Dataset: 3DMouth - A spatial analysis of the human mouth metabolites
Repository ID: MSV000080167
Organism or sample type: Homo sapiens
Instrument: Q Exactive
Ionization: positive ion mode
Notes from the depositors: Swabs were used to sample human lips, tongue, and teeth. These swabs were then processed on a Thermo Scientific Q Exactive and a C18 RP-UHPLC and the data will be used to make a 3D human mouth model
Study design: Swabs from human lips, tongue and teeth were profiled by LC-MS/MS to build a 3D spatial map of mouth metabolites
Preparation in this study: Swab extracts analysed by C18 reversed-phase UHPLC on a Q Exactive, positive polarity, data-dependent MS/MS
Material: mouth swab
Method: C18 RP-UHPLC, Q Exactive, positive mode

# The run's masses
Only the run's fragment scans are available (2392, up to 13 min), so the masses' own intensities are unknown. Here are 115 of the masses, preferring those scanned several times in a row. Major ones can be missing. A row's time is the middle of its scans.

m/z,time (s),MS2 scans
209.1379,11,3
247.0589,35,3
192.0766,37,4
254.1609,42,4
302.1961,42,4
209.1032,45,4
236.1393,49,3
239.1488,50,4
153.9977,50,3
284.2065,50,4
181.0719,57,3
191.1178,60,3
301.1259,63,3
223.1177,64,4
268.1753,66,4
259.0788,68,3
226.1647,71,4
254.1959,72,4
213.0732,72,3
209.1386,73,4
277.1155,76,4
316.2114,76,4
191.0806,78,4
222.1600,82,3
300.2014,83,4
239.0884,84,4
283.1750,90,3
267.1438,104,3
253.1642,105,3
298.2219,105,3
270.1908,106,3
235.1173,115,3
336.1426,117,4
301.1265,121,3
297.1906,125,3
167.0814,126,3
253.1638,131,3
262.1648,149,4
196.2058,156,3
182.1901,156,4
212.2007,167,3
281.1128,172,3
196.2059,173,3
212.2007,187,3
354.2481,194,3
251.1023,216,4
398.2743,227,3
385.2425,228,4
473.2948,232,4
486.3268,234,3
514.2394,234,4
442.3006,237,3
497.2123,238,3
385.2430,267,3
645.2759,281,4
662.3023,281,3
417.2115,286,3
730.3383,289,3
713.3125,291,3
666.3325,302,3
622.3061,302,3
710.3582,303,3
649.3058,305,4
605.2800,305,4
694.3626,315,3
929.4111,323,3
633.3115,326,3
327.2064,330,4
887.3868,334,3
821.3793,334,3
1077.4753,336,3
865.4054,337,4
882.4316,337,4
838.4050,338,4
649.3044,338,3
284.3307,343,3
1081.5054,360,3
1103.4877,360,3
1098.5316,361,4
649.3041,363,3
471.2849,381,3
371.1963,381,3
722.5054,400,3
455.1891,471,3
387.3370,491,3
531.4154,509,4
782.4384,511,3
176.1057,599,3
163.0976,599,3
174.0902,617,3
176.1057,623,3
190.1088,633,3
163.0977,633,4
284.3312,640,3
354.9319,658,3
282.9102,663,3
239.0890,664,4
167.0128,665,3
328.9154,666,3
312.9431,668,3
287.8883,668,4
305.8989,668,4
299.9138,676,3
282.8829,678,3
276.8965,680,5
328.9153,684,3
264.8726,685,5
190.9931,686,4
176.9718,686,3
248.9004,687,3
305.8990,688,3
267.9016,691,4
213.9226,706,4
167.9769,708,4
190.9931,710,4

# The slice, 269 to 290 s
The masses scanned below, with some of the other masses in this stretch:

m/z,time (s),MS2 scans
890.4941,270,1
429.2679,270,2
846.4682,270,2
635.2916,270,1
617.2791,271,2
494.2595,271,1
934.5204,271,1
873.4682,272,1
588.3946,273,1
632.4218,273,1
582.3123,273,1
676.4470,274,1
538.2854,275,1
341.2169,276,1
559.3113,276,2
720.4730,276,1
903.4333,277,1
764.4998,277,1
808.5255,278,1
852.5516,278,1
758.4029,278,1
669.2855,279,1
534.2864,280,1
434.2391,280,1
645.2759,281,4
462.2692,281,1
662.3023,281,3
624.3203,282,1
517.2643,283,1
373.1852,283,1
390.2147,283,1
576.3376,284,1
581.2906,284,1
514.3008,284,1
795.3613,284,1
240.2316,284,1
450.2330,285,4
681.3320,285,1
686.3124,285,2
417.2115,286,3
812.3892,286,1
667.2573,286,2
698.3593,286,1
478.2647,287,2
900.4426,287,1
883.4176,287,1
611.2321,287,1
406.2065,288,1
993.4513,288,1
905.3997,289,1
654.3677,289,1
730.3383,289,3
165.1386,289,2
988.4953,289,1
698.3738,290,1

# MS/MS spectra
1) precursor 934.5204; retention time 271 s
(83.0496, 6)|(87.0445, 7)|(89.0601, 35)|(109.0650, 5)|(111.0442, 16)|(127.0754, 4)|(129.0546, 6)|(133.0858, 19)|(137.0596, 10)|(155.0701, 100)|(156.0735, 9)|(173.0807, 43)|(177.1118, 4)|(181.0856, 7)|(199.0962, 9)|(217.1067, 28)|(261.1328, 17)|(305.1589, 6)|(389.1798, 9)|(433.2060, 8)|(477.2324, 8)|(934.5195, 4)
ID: Fragments with one fitting formula: 89.0601 C4H9O2+, 87.0445 C4H7O2+. Possible markers: 89.0601 (polyethylene glycol unit). No confident formula. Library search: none.

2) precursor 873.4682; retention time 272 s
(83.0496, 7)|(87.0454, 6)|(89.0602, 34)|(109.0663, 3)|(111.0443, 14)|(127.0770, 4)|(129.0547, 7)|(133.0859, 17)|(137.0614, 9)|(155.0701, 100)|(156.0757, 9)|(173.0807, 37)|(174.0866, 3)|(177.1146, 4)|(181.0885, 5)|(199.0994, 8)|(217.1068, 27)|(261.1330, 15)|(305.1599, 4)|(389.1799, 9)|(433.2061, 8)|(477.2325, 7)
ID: Tentative composition C40H73O20+. Another ion of the same compound would help confirm this.
Peak formulas, by exact mass: 83.0496 C5H7O+ | 87.0454 C4H7O2+ | 89.0602 C4H9O2+ | 111.0443 C6H7O2+ | 129.0547 C6H9O3+ | 173.0807 C8H13O4+ | 217.1068 C10H17O5+ | 261.1330 C12H21O6+ | 389.1799 C18H29O9+ | 433.2061 C20H33O10+ | 477.2325 C22H37O11+

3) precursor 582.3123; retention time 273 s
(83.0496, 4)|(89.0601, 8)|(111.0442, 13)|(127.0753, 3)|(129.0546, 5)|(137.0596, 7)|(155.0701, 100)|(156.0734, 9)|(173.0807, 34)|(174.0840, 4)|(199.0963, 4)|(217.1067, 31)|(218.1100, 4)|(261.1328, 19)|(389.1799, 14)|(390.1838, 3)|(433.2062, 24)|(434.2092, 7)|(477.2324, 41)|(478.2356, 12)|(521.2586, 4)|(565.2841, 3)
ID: Tentative composition C26H48NO13+.
Peak formulas, by exact mass: 83.0496 C5H7O+ | 89.0601 C4H9O2+ | 111.0442 C6H7O2+ | 129.0546 C6H9O3+ | 137.0596 C8H9O2+ | 173.0807 C8H13O4+ | 199.0963 C10H15O4+ | 217.1067 C10H17O5+ | 261.1328 C12H21O6+ | 389.1799 C18H29O9+ | 433.2062 C20H33O10+ | 477.2324 C22H37O11+ | 521.2586 C24H41O12+

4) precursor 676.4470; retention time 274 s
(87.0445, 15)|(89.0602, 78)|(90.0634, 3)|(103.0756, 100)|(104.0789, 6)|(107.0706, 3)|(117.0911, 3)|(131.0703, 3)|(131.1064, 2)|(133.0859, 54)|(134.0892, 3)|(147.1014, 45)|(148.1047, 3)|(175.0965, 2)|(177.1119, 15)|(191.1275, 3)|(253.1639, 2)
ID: Ion C31H66NO14+, likely [M+NH4]+ of C31H62O14; structure open.
Peak formulas, by exact mass: 87.0445 C4H7O2+ | 89.0602 C4H9O2+ | 103.0756 C5H11O2+ | 147.1014 C7H15O3+ | 177.1119 C8H17O4+

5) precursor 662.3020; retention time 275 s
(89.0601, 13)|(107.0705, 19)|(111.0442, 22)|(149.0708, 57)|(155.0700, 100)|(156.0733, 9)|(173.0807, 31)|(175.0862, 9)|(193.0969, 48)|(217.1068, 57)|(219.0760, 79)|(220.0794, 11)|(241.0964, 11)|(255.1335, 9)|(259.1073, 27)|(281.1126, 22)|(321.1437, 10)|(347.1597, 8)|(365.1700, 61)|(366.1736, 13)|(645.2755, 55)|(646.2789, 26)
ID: Tentative composition C31H44N5O11+.
Peak formulas, by exact mass: 89.0601 C4H9O2+ | 107.0705 C4H11O3+ | 111.0442 C6H7O2+ | 149.0708 C8H9N2O+ | 173.0807 C8H13O4+ | 193.0969 C10H13N2O2+ | 217.1068 C10H17O5+ | 219.0760 C11H11N2O3+ | 241.0964 C14H13N2O2+ | 255.1335 C12H19N2O4+ | 259.1073 C14H15N2O3+ | 281.1126 C13H17N2O5+ | 645.2755 C31H41N4O11+

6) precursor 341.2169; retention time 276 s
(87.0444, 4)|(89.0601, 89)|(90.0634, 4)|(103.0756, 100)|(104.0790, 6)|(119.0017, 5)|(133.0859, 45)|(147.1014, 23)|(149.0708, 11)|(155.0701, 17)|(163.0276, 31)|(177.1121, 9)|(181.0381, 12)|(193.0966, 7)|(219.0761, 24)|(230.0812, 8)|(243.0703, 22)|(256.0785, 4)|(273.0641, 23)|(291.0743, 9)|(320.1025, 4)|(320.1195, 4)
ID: Tentatively COCCOCCOCCOCCOCCOCCOCCO or a related isomer (C15H32O8, [M+H]+). Likely class: Organooxygen compounds.
Structure candidates for C15H32O8 [M+H]+, most likely first: COCCOCCOCCOCCOCCOCCOCCO (0.27) | not listed (0.73)
Peak formulas, by exact mass: 89.0601 C4H9O2+ | 103.0756 C5H11O2+ | 147.1014 C7H15O3+ | 177.1121 C8H17O4+

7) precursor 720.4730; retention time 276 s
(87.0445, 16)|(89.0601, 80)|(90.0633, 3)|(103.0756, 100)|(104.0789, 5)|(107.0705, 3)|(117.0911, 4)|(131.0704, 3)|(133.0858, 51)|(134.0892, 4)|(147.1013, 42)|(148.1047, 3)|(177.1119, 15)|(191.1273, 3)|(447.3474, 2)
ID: Ion C33H70NO15+, likely [M+NH4]+ of C33H66O15; structure open.
Peak formulas, by exact mass: 87.0445 C4H7O2+ | 89.0601 C4H9O2+ | 103.0756 C5H11O2+ | 117.0911 C6H13O2+ | 147.1013 C7H15O3+ | 177.1119 C8H17O4+

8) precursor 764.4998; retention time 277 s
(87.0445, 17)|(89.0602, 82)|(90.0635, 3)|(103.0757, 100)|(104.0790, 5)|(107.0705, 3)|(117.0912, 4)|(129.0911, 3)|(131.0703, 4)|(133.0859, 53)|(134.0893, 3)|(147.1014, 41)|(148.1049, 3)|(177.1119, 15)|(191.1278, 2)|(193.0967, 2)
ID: Fragments with one fitting formula: 89.0602 C4H9O2+, 87.0445 C4H7O2+. Possible markers: 89.0602 (polyethylene glycol unit). No confident formula. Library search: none.

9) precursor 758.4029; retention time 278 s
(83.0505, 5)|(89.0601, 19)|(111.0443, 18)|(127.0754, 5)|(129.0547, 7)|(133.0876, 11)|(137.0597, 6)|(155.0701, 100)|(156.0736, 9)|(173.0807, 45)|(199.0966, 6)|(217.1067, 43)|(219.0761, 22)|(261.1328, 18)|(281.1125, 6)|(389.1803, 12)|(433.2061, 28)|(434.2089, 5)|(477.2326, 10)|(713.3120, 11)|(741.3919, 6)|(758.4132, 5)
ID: Fragments with one fitting formula: 89.0601 C4H9O2+, 83.0505 C5H7O+. Possible markers: 89.0601 (polyethylene glycol unit). No confident formula. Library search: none.

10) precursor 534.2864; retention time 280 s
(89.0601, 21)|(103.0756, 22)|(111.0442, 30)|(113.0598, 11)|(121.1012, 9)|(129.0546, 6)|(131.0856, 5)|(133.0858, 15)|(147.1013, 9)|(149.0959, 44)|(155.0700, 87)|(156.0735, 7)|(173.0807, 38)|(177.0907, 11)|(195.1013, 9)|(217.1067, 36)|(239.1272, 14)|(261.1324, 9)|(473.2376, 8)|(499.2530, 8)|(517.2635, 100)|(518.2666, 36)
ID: Losses from the precursor: NH3 to 517.2635. Fragments with one fitting formula: 131.0856 C10H11+, 121.1012 C9H13+, 89.0601 C4H9O2+. Possible markers: 89.0601 (polyethylene glycol unit). Formula candidates: C27H45NNaO6S+, score 0.14. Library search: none.

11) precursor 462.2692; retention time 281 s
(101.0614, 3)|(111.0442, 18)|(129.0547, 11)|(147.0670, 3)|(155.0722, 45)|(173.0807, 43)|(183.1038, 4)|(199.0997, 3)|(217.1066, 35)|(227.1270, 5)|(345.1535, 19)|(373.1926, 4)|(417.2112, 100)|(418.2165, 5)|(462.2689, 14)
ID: Losses from the precursor: C2H7N to 417.2112. Formula candidates: C22H40NO9+, score 0.36. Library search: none.

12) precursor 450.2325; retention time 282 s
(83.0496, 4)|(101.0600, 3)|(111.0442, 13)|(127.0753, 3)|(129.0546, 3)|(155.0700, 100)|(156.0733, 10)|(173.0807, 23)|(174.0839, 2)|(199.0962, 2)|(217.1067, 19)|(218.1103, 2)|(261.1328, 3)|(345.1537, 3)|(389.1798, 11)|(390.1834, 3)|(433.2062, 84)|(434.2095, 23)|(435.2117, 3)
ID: [M+NH4]+ of C20H32O10, probably 1,4,7,14,17,20-hexaoxacyclohexacosane-8,13,21,26-tetrone, O=C1CCCCC(=O)OCCOCCOC(=O)CCCCC(=O)OCCOCCO1. Likely class: Carboxylic acids and derivatives.
Structure candidates for C20H32O10 [M+NH4]+, most likely first: 1,4,7,14,17,20-hexaoxacyclohexacosane-8,13,21,26-tetrone, O=C1CCCCC(=O)OCCOCCOC(=O)CCCCC(=O)OCCOCCO1 (0.74) | not listed (0.26)
Peak formulas, by exact mass: 83.0496 C5H7O+ | 111.0442 C6H7O2+ | 173.0807 C8H13O4+ | 217.1067 C10H17O5+ | 389.1798 C18H29O9+ | 433.2062 C20H33O10+

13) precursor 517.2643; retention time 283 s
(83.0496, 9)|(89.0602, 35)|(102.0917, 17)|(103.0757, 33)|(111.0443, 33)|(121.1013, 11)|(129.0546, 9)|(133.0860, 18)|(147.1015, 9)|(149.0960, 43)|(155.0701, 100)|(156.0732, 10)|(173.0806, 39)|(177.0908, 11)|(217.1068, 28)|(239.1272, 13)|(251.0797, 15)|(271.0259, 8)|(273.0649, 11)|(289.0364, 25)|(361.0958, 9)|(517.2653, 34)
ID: Fragments with one fitting formula: 121.1013 C9H13+, 89.0602 C4H9O2+. Possible markers: 89.0602 (polyethylene glycol unit). Formula candidates: C26H37N4O7+, score 0.13. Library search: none.

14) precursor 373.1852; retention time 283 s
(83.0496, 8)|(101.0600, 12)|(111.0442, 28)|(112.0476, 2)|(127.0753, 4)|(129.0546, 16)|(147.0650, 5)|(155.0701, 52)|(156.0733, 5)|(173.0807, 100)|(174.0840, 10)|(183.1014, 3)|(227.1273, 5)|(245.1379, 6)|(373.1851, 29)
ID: Ion C18H29O8+, likely [M+H]+ of C18H28O8; structure open.
Structure candidates for C18H28O8 [M+H]+, most likely first: O=C1CCCCC(=O)OCCOC(=O)CCCCC(=O)OCCCCO1 (in silico) (0.12) | O=C1CCCCC(=O)OCCCCOC(=O)CCC(=O)OCCCCO1 (in silico) (0.03) | not listed (0.85)
Peak formulas, by exact mass: 83.0496 C5H7O+ | 101.0600 C5H9O2+ | 111.0442 C6H7O2+ | 129.0546 C6H9O3+ | 147.0650 C6H11O4+ | 173.0807 C8H13O4+ | 227.1273 C12H19O4+ | 245.1379 C12H21O5+ | 373.1851 C18H29O8+ precursor

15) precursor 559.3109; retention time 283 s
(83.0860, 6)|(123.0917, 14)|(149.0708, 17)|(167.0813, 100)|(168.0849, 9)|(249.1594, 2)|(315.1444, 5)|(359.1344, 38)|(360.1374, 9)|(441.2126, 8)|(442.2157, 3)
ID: Fragments with one fitting formula: 123.0917 C7H11N2+, 83.0860 C6H11+. No confident formula. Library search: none.

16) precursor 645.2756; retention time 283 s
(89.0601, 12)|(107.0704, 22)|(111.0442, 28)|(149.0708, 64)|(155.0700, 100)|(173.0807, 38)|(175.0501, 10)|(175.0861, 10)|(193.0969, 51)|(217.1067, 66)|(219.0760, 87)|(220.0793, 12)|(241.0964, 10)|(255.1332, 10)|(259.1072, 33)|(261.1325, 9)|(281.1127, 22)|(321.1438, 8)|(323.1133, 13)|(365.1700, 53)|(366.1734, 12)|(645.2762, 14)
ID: Fragments with one fitting formula: 107.0704 C4H11O3+, 89.0601 C4H9O2+. No confident formula. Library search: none.

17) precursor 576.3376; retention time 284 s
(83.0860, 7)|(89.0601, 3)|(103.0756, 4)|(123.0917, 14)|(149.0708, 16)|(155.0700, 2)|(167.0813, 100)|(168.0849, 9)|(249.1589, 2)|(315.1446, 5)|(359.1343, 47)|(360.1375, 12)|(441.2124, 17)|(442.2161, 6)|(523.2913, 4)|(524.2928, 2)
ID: Fragments with one fitting formula: 123.0917 C7H11N2+, 83.0860 C6H11+. No confident formula. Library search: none.

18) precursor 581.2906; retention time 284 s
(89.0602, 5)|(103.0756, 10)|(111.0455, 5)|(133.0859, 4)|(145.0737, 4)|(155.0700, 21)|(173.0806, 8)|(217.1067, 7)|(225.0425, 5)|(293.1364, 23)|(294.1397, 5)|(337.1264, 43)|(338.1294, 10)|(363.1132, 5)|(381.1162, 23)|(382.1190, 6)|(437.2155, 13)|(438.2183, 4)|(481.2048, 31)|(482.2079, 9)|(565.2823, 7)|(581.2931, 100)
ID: Fragments with one fitting formula: 111.0455 C6H7O2+, 89.0602 C4H9O2+. No confident formula. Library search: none.

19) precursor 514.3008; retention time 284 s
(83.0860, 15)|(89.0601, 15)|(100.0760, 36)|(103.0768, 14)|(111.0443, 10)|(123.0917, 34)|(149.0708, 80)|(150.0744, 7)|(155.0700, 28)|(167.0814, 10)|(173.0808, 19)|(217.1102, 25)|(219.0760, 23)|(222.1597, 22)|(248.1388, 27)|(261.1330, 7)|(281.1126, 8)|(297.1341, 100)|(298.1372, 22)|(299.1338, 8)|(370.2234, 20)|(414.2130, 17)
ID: Tentative composition C27H40N5O5+.
Peak formulas, by exact mass: 83.0860 C6H11+ | 100.0760 C5H10NO+ | 103.0768 C5H11O2+ | 111.0443 C6H7O2+ | 123.0917 C7H11N2+ | 149.0708 C8H9N2O+ | 167.0814 C8H11N2O2+ | 173.0808 C8H13O4+ | 219.0760 C11H11N2O3+ | 222.1597 C12H20N3O+ | 248.1388 C13H18N3O2+ | 281.1126 C13H17N2O5+ | 297.1341 C16H17N4O2+ | 299.1338 C12H19N4O5+ | 370.2234 C20H28N5O2+ | 414.2130 C21H28N5O4+

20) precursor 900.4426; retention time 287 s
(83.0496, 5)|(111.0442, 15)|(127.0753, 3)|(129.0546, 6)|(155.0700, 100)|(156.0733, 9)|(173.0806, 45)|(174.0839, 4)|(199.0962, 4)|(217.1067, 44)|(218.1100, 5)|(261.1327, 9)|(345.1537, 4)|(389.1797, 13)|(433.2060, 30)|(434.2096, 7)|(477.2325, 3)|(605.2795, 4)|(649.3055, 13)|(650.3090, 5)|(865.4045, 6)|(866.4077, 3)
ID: Ion C40H70NO21+, likely [M+NH4]+ of C40H66O21; structure open.
Peak formulas, by exact mass: 83.0496 C5H7O+ | 111.0442 C6H7O2+ | 129.0546 C6H9O3+ | 173.0806 C8H13O4+ | 217.1067 C10H17O5+ | 261.1327 C12H21O6+ | 389.1797 C18H29O9+ | 433.2060 C20H33O10+ | 605.2795 C28H45O14+ | 649.3055 C30H49O15+ | 865.4045 C40H65O20+

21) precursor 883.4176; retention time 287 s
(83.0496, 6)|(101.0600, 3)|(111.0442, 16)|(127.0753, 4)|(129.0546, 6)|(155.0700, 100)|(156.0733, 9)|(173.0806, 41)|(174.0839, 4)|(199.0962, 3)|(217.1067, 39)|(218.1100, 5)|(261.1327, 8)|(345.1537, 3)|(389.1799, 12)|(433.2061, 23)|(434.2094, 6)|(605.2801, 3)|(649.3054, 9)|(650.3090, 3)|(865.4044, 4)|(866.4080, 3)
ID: Comes out with scan 20, and the two masses fit one molecule, C40H66O21, as [M+NH4]+ there and [M+H]+ here. So this ion is probably C40H67O21+.
Peak formulas, by exact mass: 83.0496 C5H7O+ | 111.0442 C6H7O2+ | 127.0753 C7H11O2+ | 129.0546 C6H9O3+ | 173.0806 C8H13O4+ | 217.1067 C10H17O5+ | 261.1327 C12H21O6+ | 389.1799 C18H29O9+ | 433.2061 C20H33O10+ | 649.3054 C30H49O15+ | 865.4044 C40H65O20+

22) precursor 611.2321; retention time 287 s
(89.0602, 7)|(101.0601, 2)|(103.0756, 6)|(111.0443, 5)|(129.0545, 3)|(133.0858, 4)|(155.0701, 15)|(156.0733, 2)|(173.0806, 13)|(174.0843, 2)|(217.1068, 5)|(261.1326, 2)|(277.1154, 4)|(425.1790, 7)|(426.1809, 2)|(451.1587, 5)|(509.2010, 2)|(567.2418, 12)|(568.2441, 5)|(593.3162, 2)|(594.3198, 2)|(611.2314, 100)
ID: Losses from the precursor: CO2 to 567.2418. Fragments with one fitting formula: 89.0602 C4H9O2+. Possible markers: 89.0602 (polyethylene glycol unit). No confident formula. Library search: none.

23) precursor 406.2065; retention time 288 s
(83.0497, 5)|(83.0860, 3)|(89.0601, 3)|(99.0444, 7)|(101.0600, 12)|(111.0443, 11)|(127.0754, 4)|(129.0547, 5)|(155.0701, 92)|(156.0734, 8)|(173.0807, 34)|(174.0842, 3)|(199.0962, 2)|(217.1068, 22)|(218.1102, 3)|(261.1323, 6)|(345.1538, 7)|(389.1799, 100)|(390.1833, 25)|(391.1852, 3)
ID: Tentatively 1,4,7,14,17-pentaoxacyclotricosane-8,13,18,23-tetrone, O=C1CCCCC(=O)OCCOC(=O)CCCCC(=O)OCCOCCO1 or a related isomer (C18H28O9, [M+NH4]+).
Structure candidates for C18H28O9 [M+NH4]+, most likely first: 1,4,7,14,17-pentaoxacyclotricosane-8,13,18,23-tetrone, O=C1CCCCC(=O)OCCOC(=O)CCCCC(=O)OCCOCCO1 (0.36) | not listed (0.64)
Peak formulas, by exact mass: 83.0497 C5H7O+ | 99.0444 C5H7O2+ | 101.0600 C5H9O2+ | 111.0443 C6H7O2+ | 129.0547 C6H9O3+ | 173.0807 C8H13O4+ | 217.1068 C10H17O5+ | 261.1323 C12H21O6+ | 345.1538 C16H25O8+ | 389.1799 C18H29O9+

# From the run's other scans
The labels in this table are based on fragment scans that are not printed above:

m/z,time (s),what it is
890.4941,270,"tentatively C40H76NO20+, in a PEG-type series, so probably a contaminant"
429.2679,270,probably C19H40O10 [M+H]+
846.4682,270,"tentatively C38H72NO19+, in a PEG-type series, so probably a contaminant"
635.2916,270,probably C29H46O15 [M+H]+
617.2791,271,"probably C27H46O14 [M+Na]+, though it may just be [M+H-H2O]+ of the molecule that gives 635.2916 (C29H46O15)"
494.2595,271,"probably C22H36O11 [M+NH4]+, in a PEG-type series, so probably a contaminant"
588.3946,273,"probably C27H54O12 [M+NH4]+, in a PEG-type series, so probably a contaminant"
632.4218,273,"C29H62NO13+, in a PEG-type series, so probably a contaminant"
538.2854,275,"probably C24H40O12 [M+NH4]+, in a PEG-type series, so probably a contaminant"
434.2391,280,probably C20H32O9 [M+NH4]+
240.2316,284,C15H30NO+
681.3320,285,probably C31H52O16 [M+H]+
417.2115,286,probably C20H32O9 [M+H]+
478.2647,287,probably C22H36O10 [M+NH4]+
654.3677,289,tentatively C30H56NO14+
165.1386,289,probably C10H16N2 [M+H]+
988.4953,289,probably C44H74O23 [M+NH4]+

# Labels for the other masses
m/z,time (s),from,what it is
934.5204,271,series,"probably a PEG-type polymer or detergent, one of a series with steps of C2H4O"
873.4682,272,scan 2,"tentatively C40H73O20+, in a PEG-type series, so probably a contaminant"
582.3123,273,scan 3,"tentatively C26H48NO13+, in a PEG-type series, so probably a contaminant"
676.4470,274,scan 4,"probably C31H62O14 [M+NH4]+, in a PEG-type series, so probably a contaminant"
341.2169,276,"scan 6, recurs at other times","tentatively COCCOCCOCCOCCOCCOCCOCCO or an isomer, C15H32O8 [M+H]+, usually a lab contaminant (perhaps background, or a peak's tail)"
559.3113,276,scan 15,unlabelled
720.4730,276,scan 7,"probably C33H66O15 [M+NH4]+, in a PEG-type series, so probably a contaminant"
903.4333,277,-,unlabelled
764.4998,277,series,"probably a PEG-type polymer or detergent, one of a series with steps of C2H4O"
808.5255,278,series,"probably a PEG-type polymer or detergent, one of a series with steps of C2H4O"
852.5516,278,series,"probably a PEG-type polymer or detergent, one of a series with steps of C2H4O"
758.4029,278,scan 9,unlabelled
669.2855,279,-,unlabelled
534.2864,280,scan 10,unlabelled
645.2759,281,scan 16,unlabelled
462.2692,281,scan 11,unlabelled
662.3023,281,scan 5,tentatively C31H44N5O11+
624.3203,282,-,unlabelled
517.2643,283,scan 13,unlabelled
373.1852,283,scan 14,probably C18H28O8 [M+H]+
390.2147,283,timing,probably [M+NH4]+ of the molecule that gives 373.1852 (C18H28O8)
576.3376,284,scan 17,unlabelled
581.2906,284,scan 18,unlabelled
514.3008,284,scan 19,tentatively C27H40N5O5+
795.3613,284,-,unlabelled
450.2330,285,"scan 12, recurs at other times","likely 1,4,7,14,17,20-hexaoxacyclohexacosane-8,13,21,26-tetrone, C20H32O10 [M+NH4]+, usually a lab contaminant (perhaps background, or a peak's tail)"
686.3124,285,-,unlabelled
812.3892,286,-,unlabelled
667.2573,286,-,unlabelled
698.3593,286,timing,probably [M+NH4]+ of the molecule that gives 681.3320 (C31H52O16)
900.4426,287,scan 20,probably C40H66O21 [M+NH4]+
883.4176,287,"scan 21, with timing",probably [M+H]+ of the molecule that gives 900.4426 (C40H66O21)
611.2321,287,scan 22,unlabelled
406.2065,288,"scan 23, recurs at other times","tentatively 1,4,7,14,17-pentaoxacyclotricosane-8,13,18,23-tetrone or an isomer, C18H28O9 [M+NH4]+, usually a lab contaminant (perhaps background, or a peak's tail)"
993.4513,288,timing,probably [M+Na]+ of the molecule that gives 988.4953 (C44H74O23)
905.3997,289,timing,probably [M+Na]+ of the molecule that gives 900.4426 (C40H66O21)
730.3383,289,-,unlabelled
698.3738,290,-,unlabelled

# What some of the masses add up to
- At 283 s, 2 masses probably come from one molecule, C18H28O8: 373.1852 [M+H]+ and 390.2147 [M+NH4]+.
- At 285 s, 2 masses probably come from one molecule, C31H52O16: 681.3320 [M+H]+ and 698.3593 [M+NH4]+.
- At 287 s, 3 masses probably come from one molecule, C40H66O21: 900.4426 [M+NH4]+, 883.4176 [M+H]+ and 905.3997 [M+Na]+.
- At 289 s, 2 masses probably come from one molecule, C44H74O23: 988.4953 [M+NH4]+ and 993.4513 [M+Na]+.